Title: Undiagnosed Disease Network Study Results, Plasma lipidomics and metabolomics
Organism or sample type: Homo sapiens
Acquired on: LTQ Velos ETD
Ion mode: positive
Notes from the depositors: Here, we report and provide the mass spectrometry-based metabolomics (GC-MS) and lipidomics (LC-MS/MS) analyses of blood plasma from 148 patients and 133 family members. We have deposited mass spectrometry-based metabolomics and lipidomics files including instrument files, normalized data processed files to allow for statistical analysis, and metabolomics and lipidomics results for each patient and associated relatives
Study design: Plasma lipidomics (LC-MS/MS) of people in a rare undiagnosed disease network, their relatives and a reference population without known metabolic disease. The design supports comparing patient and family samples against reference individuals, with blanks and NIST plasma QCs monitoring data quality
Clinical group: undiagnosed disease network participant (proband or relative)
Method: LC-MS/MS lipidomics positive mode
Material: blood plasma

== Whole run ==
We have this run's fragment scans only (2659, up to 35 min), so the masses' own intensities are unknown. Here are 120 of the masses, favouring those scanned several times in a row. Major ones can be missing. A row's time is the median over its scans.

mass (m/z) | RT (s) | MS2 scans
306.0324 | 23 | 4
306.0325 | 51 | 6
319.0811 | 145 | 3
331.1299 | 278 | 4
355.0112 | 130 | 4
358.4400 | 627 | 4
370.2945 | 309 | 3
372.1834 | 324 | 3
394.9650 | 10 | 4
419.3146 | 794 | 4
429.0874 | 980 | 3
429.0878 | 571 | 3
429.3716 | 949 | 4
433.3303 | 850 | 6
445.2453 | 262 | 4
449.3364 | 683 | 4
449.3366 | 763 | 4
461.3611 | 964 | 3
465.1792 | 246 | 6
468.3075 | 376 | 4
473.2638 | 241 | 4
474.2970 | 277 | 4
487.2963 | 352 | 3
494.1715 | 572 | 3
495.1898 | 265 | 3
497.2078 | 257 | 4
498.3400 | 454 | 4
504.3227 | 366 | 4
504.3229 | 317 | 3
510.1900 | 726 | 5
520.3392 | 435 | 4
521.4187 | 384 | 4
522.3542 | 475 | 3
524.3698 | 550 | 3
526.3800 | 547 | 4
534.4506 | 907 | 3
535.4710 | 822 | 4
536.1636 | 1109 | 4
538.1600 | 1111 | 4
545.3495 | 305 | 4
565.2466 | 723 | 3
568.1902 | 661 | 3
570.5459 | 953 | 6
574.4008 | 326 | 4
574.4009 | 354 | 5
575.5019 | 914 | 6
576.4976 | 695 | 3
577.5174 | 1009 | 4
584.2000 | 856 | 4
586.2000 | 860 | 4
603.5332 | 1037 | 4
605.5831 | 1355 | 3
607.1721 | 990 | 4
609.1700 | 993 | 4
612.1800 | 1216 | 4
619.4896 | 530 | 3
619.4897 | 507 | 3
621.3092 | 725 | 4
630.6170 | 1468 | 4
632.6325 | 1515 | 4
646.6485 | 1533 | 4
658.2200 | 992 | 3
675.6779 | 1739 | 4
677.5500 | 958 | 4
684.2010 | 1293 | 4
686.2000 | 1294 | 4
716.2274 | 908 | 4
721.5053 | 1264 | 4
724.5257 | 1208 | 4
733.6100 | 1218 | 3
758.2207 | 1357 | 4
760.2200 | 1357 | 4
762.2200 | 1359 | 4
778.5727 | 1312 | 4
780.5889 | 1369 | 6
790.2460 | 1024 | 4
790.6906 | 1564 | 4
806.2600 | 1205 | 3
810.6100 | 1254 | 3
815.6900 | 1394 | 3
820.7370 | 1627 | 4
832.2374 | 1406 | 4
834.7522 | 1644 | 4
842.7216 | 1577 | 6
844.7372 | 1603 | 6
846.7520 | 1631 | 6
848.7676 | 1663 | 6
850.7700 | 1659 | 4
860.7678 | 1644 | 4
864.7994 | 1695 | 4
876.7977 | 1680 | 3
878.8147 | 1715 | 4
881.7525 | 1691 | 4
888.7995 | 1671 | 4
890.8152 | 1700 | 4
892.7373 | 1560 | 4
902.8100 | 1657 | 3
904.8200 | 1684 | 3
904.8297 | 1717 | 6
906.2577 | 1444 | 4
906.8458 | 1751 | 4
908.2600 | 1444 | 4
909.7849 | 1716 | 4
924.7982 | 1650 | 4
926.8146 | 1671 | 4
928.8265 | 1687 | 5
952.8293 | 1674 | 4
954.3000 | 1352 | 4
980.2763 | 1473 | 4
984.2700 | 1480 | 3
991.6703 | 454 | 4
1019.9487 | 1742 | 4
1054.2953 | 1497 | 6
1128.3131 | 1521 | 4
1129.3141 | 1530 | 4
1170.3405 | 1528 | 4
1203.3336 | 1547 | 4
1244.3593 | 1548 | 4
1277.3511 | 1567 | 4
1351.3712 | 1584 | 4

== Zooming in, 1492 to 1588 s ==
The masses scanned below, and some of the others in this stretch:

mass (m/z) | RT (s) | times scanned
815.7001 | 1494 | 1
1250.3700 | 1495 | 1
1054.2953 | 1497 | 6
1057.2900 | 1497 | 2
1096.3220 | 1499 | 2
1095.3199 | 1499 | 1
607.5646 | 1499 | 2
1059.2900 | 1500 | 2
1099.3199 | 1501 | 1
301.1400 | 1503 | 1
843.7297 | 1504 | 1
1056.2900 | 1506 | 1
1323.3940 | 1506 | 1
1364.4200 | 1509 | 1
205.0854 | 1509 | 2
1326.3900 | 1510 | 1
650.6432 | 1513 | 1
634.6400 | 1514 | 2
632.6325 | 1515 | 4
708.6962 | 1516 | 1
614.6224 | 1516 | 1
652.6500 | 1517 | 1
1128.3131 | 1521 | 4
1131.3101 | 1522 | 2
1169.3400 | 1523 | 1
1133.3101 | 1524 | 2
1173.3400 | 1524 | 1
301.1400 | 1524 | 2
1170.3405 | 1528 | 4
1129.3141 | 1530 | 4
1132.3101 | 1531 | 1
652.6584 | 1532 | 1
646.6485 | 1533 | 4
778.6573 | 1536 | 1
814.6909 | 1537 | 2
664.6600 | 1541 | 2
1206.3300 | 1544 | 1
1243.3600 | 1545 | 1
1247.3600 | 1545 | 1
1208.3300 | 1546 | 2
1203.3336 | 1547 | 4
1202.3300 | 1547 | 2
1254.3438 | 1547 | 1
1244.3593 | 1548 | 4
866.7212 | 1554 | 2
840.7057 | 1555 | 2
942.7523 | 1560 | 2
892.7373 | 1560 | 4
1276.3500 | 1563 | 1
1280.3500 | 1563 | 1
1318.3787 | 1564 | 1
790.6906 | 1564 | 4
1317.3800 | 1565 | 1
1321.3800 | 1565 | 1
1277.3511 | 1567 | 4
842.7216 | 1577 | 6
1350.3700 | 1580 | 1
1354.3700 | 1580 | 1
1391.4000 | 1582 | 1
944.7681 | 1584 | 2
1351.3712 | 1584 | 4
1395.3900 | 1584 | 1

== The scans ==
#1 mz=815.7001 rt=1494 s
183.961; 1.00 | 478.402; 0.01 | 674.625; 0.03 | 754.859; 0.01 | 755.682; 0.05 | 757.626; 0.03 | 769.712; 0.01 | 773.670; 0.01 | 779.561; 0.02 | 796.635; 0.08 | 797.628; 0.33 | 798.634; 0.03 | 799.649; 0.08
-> Ion formula probably C47H96N2O6P+. This scan alone may not settle the call. Much of the strong signal is not assigned to this ion.

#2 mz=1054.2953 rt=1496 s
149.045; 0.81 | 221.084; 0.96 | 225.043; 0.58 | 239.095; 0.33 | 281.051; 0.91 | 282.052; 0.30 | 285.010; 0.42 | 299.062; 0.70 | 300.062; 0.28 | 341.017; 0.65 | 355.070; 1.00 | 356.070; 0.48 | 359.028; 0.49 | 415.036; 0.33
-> Low-mass fragments fit 149.045 C5H9O5+.

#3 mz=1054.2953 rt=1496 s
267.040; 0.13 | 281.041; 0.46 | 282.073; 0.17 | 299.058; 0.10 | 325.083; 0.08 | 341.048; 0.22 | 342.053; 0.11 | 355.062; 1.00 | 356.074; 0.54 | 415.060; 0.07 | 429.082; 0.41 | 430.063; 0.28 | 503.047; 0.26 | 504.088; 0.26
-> Reads as siloxane background ion. This scan alone may not settle the call. Confidence 0.93.

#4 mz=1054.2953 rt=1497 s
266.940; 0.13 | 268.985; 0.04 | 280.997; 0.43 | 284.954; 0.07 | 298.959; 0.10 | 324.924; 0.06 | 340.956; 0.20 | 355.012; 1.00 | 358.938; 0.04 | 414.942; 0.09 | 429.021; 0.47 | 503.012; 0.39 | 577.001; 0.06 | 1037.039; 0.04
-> Reads as siloxane background ion. This scan alone may not settle the call. Confidence 0.93.

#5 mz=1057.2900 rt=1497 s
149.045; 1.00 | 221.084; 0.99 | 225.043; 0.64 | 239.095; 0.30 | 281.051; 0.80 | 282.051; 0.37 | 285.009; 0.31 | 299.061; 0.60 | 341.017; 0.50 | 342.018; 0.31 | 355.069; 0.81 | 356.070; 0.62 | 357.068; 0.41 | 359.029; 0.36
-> Low-mass fragments fit 149.045 C5H9O5+.

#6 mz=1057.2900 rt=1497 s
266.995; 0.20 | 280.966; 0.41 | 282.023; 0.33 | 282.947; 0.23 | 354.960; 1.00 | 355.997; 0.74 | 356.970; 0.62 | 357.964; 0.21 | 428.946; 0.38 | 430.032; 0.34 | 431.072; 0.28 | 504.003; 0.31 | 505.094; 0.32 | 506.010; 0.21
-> Reads as siloxane background ion. This scan alone may not settle the call. Confidence 0.93.

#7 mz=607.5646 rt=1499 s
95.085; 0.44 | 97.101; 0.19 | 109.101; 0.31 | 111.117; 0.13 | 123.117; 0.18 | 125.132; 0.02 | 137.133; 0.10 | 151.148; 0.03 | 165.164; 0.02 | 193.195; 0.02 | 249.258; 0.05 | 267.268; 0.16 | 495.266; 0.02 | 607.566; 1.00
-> The ion is C39H75O4+. Confidence 1.00. Likely class: Glycerolipids.
Fragment ions:
95.085 C7H11+
97.101 C7H13+
109.101 C8H13+
111.117 C8H15+
123.117 C9H15+
125.132 C9H17+
137.133 C10H17+
151.148 C11H19+
165.164 C12H21+
249.258 C18H33+
267.268 C18H35O+
607.566 C39H75O4+ (precursor)

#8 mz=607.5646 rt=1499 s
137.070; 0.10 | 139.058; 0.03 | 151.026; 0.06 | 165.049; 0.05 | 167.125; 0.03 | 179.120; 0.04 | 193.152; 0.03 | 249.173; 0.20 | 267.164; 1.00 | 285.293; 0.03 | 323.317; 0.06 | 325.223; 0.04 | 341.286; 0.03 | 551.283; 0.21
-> Ion formula probably C39H75O4+. This scan alone may not settle the call. Much of the strong signal is not assigned to this ion.

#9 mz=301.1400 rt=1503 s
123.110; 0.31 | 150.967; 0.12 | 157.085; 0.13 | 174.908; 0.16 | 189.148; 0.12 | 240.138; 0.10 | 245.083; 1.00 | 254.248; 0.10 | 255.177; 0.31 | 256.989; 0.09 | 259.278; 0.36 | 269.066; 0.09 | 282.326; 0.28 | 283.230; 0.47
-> Ion formula probably C16H22NaO4+. Much of the strong signal is not assigned to this ion.

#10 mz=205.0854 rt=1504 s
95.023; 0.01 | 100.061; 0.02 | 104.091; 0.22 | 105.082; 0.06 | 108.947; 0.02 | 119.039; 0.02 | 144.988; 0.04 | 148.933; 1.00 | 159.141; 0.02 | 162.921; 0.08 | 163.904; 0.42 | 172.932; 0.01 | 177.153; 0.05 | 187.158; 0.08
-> Ion formula probably C12H13O3+. This scan alone may not settle the call. Much of the strong signal is not assigned to this ion.

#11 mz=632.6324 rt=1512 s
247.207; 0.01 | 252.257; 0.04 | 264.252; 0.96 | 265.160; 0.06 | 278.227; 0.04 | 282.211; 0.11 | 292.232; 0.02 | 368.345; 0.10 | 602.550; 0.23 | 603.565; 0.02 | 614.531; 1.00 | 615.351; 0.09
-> The ion is C42H82NO2+. This scan alone may not settle the call. Much of the strong signal is not assigned to this ion.

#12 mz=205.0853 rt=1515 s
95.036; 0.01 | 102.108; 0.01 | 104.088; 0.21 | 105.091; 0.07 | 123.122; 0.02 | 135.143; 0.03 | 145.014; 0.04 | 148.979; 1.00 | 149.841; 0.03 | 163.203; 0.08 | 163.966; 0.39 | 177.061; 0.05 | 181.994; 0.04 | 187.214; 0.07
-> The ion is C12H13O3+. This scan alone may not settle the call. Much of the strong signal is not assigned to this ion.

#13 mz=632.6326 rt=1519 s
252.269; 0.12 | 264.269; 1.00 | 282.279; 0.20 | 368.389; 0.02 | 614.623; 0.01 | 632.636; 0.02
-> [M+H-H2O]+ of Cer 18:1;O2/24:0, C42H83NO3 (rule-based lipid annotation).
Fragment ions:
252.269 C17H34N+
264.269 C18H34N+
282.279 C18H36NO+
632.636 C42H82NO2+ (precursor)

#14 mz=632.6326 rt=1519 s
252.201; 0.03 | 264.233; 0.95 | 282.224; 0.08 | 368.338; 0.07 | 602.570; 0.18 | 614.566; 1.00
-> Ion formula probably C42H82NO2+. This scan alone may not settle the call. Much of the strong signal is not assigned to this ion.

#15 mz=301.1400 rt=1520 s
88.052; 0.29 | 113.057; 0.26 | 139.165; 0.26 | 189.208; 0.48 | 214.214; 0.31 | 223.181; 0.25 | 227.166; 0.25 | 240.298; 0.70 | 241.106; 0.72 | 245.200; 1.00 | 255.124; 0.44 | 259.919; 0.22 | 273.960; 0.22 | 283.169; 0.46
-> Ion formula probably C16H22NaO4+. This scan alone may not settle the call. Much of the strong signal is not assigned to this ion.

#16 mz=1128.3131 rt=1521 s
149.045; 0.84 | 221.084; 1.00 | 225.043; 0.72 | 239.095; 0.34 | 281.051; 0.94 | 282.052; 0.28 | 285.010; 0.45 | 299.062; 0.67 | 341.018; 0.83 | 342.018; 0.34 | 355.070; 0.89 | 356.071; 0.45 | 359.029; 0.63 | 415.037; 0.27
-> Low-mass fragments fit 149.045 C5H9O5+.

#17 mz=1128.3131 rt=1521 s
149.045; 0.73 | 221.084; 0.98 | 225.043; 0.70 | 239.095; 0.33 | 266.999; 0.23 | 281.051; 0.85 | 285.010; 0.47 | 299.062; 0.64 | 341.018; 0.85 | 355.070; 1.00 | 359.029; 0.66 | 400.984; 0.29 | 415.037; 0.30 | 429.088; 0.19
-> Low-mass fragments fit 149.045 C5H9O5+.

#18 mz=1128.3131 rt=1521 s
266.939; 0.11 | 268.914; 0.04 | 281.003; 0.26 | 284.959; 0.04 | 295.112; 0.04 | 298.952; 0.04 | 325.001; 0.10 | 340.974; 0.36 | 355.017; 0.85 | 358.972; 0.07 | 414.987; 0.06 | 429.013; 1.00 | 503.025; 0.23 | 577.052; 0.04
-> Reads as siloxane background ion. This scan alone may not settle the call. Confidence 0.93.

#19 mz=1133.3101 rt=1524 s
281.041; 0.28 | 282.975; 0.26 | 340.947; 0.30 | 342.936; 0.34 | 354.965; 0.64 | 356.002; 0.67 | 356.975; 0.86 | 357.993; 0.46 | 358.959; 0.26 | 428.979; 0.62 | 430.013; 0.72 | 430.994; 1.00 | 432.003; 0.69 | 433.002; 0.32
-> Reads as siloxane background ion. This scan alone may not settle the call. Confidence 0.93.

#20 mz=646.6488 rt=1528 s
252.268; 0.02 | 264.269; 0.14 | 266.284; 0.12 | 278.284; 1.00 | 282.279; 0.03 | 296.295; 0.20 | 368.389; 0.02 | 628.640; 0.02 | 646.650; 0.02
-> The ion is C43H84NO2+. Confidence 0.99. Likely class: Sphingolipids.
Fragment ions:
264.269 C18H34N+
266.284 C18H36N+
278.284 C19H36N+
296.295 C19H38NO+
646.650 C43H84NO2+ (precursor)

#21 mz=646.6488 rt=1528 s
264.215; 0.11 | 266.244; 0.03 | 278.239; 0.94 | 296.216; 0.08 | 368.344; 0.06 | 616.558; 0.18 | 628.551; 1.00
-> Reads as inorganic or metal-containing ion. This scan alone may not settle the call. Confidence 0.78.

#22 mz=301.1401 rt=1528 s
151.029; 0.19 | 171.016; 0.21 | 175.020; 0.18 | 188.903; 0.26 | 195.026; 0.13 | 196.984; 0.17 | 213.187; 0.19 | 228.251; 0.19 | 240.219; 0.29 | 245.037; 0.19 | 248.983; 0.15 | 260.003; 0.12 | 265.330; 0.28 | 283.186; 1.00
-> Ion formula probably C16H22NaO4+. This scan alone may not settle the call. Much of the strong signal is not assigned to this ion.

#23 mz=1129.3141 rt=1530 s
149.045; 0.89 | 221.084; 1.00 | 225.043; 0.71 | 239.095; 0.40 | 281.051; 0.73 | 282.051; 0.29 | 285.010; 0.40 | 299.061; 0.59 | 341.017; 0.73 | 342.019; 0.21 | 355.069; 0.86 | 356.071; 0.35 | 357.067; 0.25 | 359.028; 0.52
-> Low-mass fragments fit 149.045 C5H9O5+.

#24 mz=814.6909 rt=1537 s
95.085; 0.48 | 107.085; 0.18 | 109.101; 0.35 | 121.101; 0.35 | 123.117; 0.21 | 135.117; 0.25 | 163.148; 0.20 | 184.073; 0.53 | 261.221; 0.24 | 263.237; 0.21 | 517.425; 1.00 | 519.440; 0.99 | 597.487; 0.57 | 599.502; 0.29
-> Lipid: TG 48:5 (C51H88O6, [M+NH4]+). Sum composition; the individual chains are not resolved.
Fragment ions:
95.085 C7H11+
107.085 C8H11+
109.101 C8H13+
121.101 C9H13+
123.117 C9H15+
135.117 C10H15+
163.148 C12H19+
261.221 C18H29O+
263.237 C18H31O+
517.425 C33H57O4+
519.440 C33H59O4+
597.487 C39H65O4+
599.502 C39H67O4+

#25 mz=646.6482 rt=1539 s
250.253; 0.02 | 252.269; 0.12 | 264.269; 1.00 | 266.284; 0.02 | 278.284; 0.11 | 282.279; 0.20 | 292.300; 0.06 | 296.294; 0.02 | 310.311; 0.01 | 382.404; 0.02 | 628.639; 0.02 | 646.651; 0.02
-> Fragments are those of a ceramide. Mass fits Cer 18:1;O2/25:0, C43H85NO3, as [M+H-H2O]+.
Fragment ions:
252.269 C17H34N+
264.269 C18H34N+
278.284 C19H36N+
282.279 C18H36NO+
292.300 C20H38N+
646.651 C43H84NO2+ (precursor)

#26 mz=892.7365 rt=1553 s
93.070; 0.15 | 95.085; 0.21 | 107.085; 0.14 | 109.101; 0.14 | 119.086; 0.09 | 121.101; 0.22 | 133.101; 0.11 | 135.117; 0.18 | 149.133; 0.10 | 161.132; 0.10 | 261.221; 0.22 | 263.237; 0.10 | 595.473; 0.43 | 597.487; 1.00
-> Level 3: TG 54:8 | C57H94O6 | [M+NH4]+. Sum composition; the individual chains are not resolved.
Fragment ions:
93.070 C7H9+
95.085 C7H11+
107.085 C8H11+
109.101 C8H13+
119.086 C9H11+
121.101 C9H13+
133.101 C10H13+
135.117 C10H15+
149.133 C11H17+
161.132 C12H17+
261.221 C18H29O+
263.237 C18H31O+
595.473 C39H63O4+
597.487 C39H65O4+

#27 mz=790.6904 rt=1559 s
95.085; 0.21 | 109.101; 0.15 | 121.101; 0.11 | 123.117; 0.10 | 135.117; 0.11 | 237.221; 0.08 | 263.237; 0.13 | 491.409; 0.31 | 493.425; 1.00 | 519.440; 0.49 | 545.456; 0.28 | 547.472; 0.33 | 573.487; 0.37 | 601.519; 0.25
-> [M+NH4]+ of TG 46:3, C49H88O6 (rule-based lipid annotation). Only the total of carbons and double bonds is known.
Fragment ions:
95.085 C7H11+
109.101 C8H13+
121.101 C9H13+
123.117 C9H15+
135.117 C10H15+
237.221 C16H29O+
263.237 C18H31O+
491.409 C31H55O4+
493.425 C31H57O4+
519.440 C33H59O4+
545.456 C35H61O4+
547.472 C35H63O4+
573.487 C37H65O4+
601.519 C39H69O4+

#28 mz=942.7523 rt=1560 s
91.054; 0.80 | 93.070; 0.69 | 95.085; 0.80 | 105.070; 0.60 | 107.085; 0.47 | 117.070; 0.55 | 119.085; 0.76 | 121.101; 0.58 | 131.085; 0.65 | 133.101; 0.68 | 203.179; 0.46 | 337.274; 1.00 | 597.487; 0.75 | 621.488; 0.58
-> [M+NH4]+ of TG 58:11, C61H96O6 (rule-based lipid annotation).
Fragment ions:
91.054 C7H7+
93.070 C7H9+
95.085 C7H11+
105.070 C8H9+
107.085 C8H11+
117.070 C9H9+
119.085 C9H11+
121.101 C9H13+
131.085 C10H11+
133.101 C10H13+
203.179 C15H23+
337.274 C21H37O3+
597.487 C39H65O4+
621.488 C41H65O4+

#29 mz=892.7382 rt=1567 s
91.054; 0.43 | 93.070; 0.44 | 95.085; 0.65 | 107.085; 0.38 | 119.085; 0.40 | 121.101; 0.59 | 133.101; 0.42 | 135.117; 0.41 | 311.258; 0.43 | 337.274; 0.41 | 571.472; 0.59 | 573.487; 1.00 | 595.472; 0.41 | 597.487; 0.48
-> [M+NH4]+ of TG 54:8, C57H94O6 (rule-based lipid annotation). Sum composition; the individual chains are not resolved.
Fragment ions:
91.054 C7H7+
93.070 C7H9+
95.085 C7H11+
107.085 C8H11+
119.085 C9H11+
121.101 C9H13+
133.101 C10H13+
135.117 C10H15+
311.258 C19H35O3+
337.274 C21H37O3+
571.472 C37H63O4+
573.487 C37H65O4+
595.472 C39H63O4+
597.487 C39H65O4+

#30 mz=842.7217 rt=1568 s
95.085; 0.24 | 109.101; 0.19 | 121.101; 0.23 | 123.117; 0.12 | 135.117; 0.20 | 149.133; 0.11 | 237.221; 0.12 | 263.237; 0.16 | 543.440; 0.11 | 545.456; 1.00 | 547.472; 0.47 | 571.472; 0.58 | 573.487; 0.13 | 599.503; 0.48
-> [M+NH4]+ of TG 50:5, C53H92O6 (rule-based lipid annotation).
Fragment ions:
95.085 C7H11+
109.101 C8H13+
121.101 C9H13+
123.117 C9H15+
135.117 C10H15+
149.133 C11H17+
237.221 C16H29O+
263.237 C18H31O+
543.440 C35H59O4+
545.456 C35H61O4+
547.472 C35H63O4+
571.472 C37H63O4+
573.487 C37H65O4+
599.503 C39H67O4+

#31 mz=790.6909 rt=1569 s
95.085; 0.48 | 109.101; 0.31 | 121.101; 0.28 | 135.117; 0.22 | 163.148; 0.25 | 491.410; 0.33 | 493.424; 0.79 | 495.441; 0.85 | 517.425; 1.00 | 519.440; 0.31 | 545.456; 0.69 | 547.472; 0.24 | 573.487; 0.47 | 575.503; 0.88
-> Lipid: TG 46:3 (C49H88O6, [M+NH4]+). Sum composition; the individual chains are not resolved.
Fragment ions:
95.085 C7H11+
109.101 C8H13+
121.101 C9H13+
135.117 C10H15+
163.148 C12H19+
491.410 C31H55O4+
493.424 C31H57O4+
495.441 C31H59O4+
517.425 C33H57O4+
519.440 C33H59O4+
545.456 C35H61O4+
547.472 C35H63O4+
573.487 C37H65O4+
575.503 C37H67O4+

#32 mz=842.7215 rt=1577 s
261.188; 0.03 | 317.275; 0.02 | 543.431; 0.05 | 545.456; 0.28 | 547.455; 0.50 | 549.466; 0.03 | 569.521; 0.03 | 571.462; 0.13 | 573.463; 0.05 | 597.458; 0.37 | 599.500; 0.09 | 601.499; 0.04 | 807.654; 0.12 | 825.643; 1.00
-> [M+NH4]+ of TG 50:5, C53H92O6 (rule-based lipid annotation). Only the total of carbons and double bonds is known.
Fragment ions:
545.456 C35H61O4+

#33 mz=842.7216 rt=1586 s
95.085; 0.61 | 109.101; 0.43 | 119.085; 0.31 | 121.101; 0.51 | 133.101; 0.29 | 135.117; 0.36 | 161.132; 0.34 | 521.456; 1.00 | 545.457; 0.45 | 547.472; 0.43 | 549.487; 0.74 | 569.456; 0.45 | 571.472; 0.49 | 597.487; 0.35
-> Level 3: TG 50:5 | C53H92O6 | [M+NH4]+.
Fragment ions:
95.085 C7H11+
109.101 C8H13+
119.085 C9H11+
121.101 C9H13+
133.101 C10H13+
135.117 C10H15+
161.132 C12H17+
521.456 C33H61O4+
545.457 C35H61O4+
547.472 C35H63O4+
549.487 C35H65O4+
569.456 C37H61O4+
571.472 C37H63O4+
597.487 C39H65O4+

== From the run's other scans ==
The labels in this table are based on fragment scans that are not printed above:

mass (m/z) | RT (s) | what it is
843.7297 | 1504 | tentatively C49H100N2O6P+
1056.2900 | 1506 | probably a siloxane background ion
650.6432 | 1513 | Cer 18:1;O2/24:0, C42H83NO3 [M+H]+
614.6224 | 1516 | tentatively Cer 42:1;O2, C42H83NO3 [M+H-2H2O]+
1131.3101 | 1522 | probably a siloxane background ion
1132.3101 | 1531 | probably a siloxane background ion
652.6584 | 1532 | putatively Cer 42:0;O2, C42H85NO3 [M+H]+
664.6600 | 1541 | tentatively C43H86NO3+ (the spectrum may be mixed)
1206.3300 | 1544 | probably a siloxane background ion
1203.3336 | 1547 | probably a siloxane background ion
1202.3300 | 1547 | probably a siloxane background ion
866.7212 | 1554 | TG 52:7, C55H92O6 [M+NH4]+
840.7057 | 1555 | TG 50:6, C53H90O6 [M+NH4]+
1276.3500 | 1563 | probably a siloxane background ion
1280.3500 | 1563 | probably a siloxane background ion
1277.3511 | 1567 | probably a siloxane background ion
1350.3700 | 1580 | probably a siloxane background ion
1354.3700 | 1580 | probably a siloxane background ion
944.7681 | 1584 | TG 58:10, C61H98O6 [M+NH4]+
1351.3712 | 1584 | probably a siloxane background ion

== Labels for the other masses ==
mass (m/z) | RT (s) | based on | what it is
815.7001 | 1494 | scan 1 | tentatively C47H96N2O6P+ (the spectrum may be mixed)
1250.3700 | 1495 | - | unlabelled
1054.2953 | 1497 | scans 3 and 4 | probably a siloxane background ion
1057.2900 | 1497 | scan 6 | probably a siloxane background ion
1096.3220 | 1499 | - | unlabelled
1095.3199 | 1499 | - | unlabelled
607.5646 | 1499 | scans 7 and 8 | C39H75O4+
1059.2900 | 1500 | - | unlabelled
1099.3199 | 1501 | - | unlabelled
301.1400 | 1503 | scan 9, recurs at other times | tentatively C16H22NaO4+ (the spectrum may be mixed) (perhaps background, or a peak's tail)
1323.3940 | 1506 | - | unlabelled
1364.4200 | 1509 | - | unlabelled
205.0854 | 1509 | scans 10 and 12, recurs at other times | tentatively C12H13O3+ (the spectrum may be mixed) (perhaps background, or a peak's tail)
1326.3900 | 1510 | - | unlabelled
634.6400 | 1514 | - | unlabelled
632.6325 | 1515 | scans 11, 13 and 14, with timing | probably [M+H-H2O]+ of the molecule that gives 650.6432 (Cer 18:1;O2/24:0)
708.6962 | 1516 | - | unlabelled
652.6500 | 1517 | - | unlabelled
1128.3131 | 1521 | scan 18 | probably a siloxane background ion
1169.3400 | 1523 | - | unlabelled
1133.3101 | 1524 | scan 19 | probably a siloxane background ion
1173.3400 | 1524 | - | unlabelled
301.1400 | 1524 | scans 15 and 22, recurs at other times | tentatively C16H22NaO4+ (the spectrum may be mixed) (perhaps background, or a peak's tail)
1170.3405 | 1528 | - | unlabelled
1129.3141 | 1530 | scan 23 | unlabelled
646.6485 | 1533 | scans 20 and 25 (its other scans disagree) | Cer 18:1;O2/25:0, C43H85NO3 [M+H-H2O]+
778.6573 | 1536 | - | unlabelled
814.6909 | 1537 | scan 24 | TG 48:5, C51H88O6 [M+NH4]+
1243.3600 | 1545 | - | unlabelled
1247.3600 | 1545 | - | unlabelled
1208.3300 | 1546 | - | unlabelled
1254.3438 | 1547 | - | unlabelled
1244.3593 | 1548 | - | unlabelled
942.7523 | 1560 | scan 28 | TG 58:11, C61H96O6 [M+NH4]+
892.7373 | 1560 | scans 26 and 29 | TG 54:8, C57H94O6 [M+NH4]+
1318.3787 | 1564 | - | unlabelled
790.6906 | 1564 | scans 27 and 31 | TG 46:3, C49H88O6 [M+NH4]+
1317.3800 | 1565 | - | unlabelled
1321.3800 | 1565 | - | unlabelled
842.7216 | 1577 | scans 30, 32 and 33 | TG 50:5, C53H92O6 [M+NH4]+
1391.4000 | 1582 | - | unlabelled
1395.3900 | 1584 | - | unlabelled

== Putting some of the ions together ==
- At 1513 s, 2 masses probably come from one molecule, Cer 18:1;O2/24:0 (C42H83NO3): 650.6432 [M+H]+ and 632.6325 [M+H-H2O]+.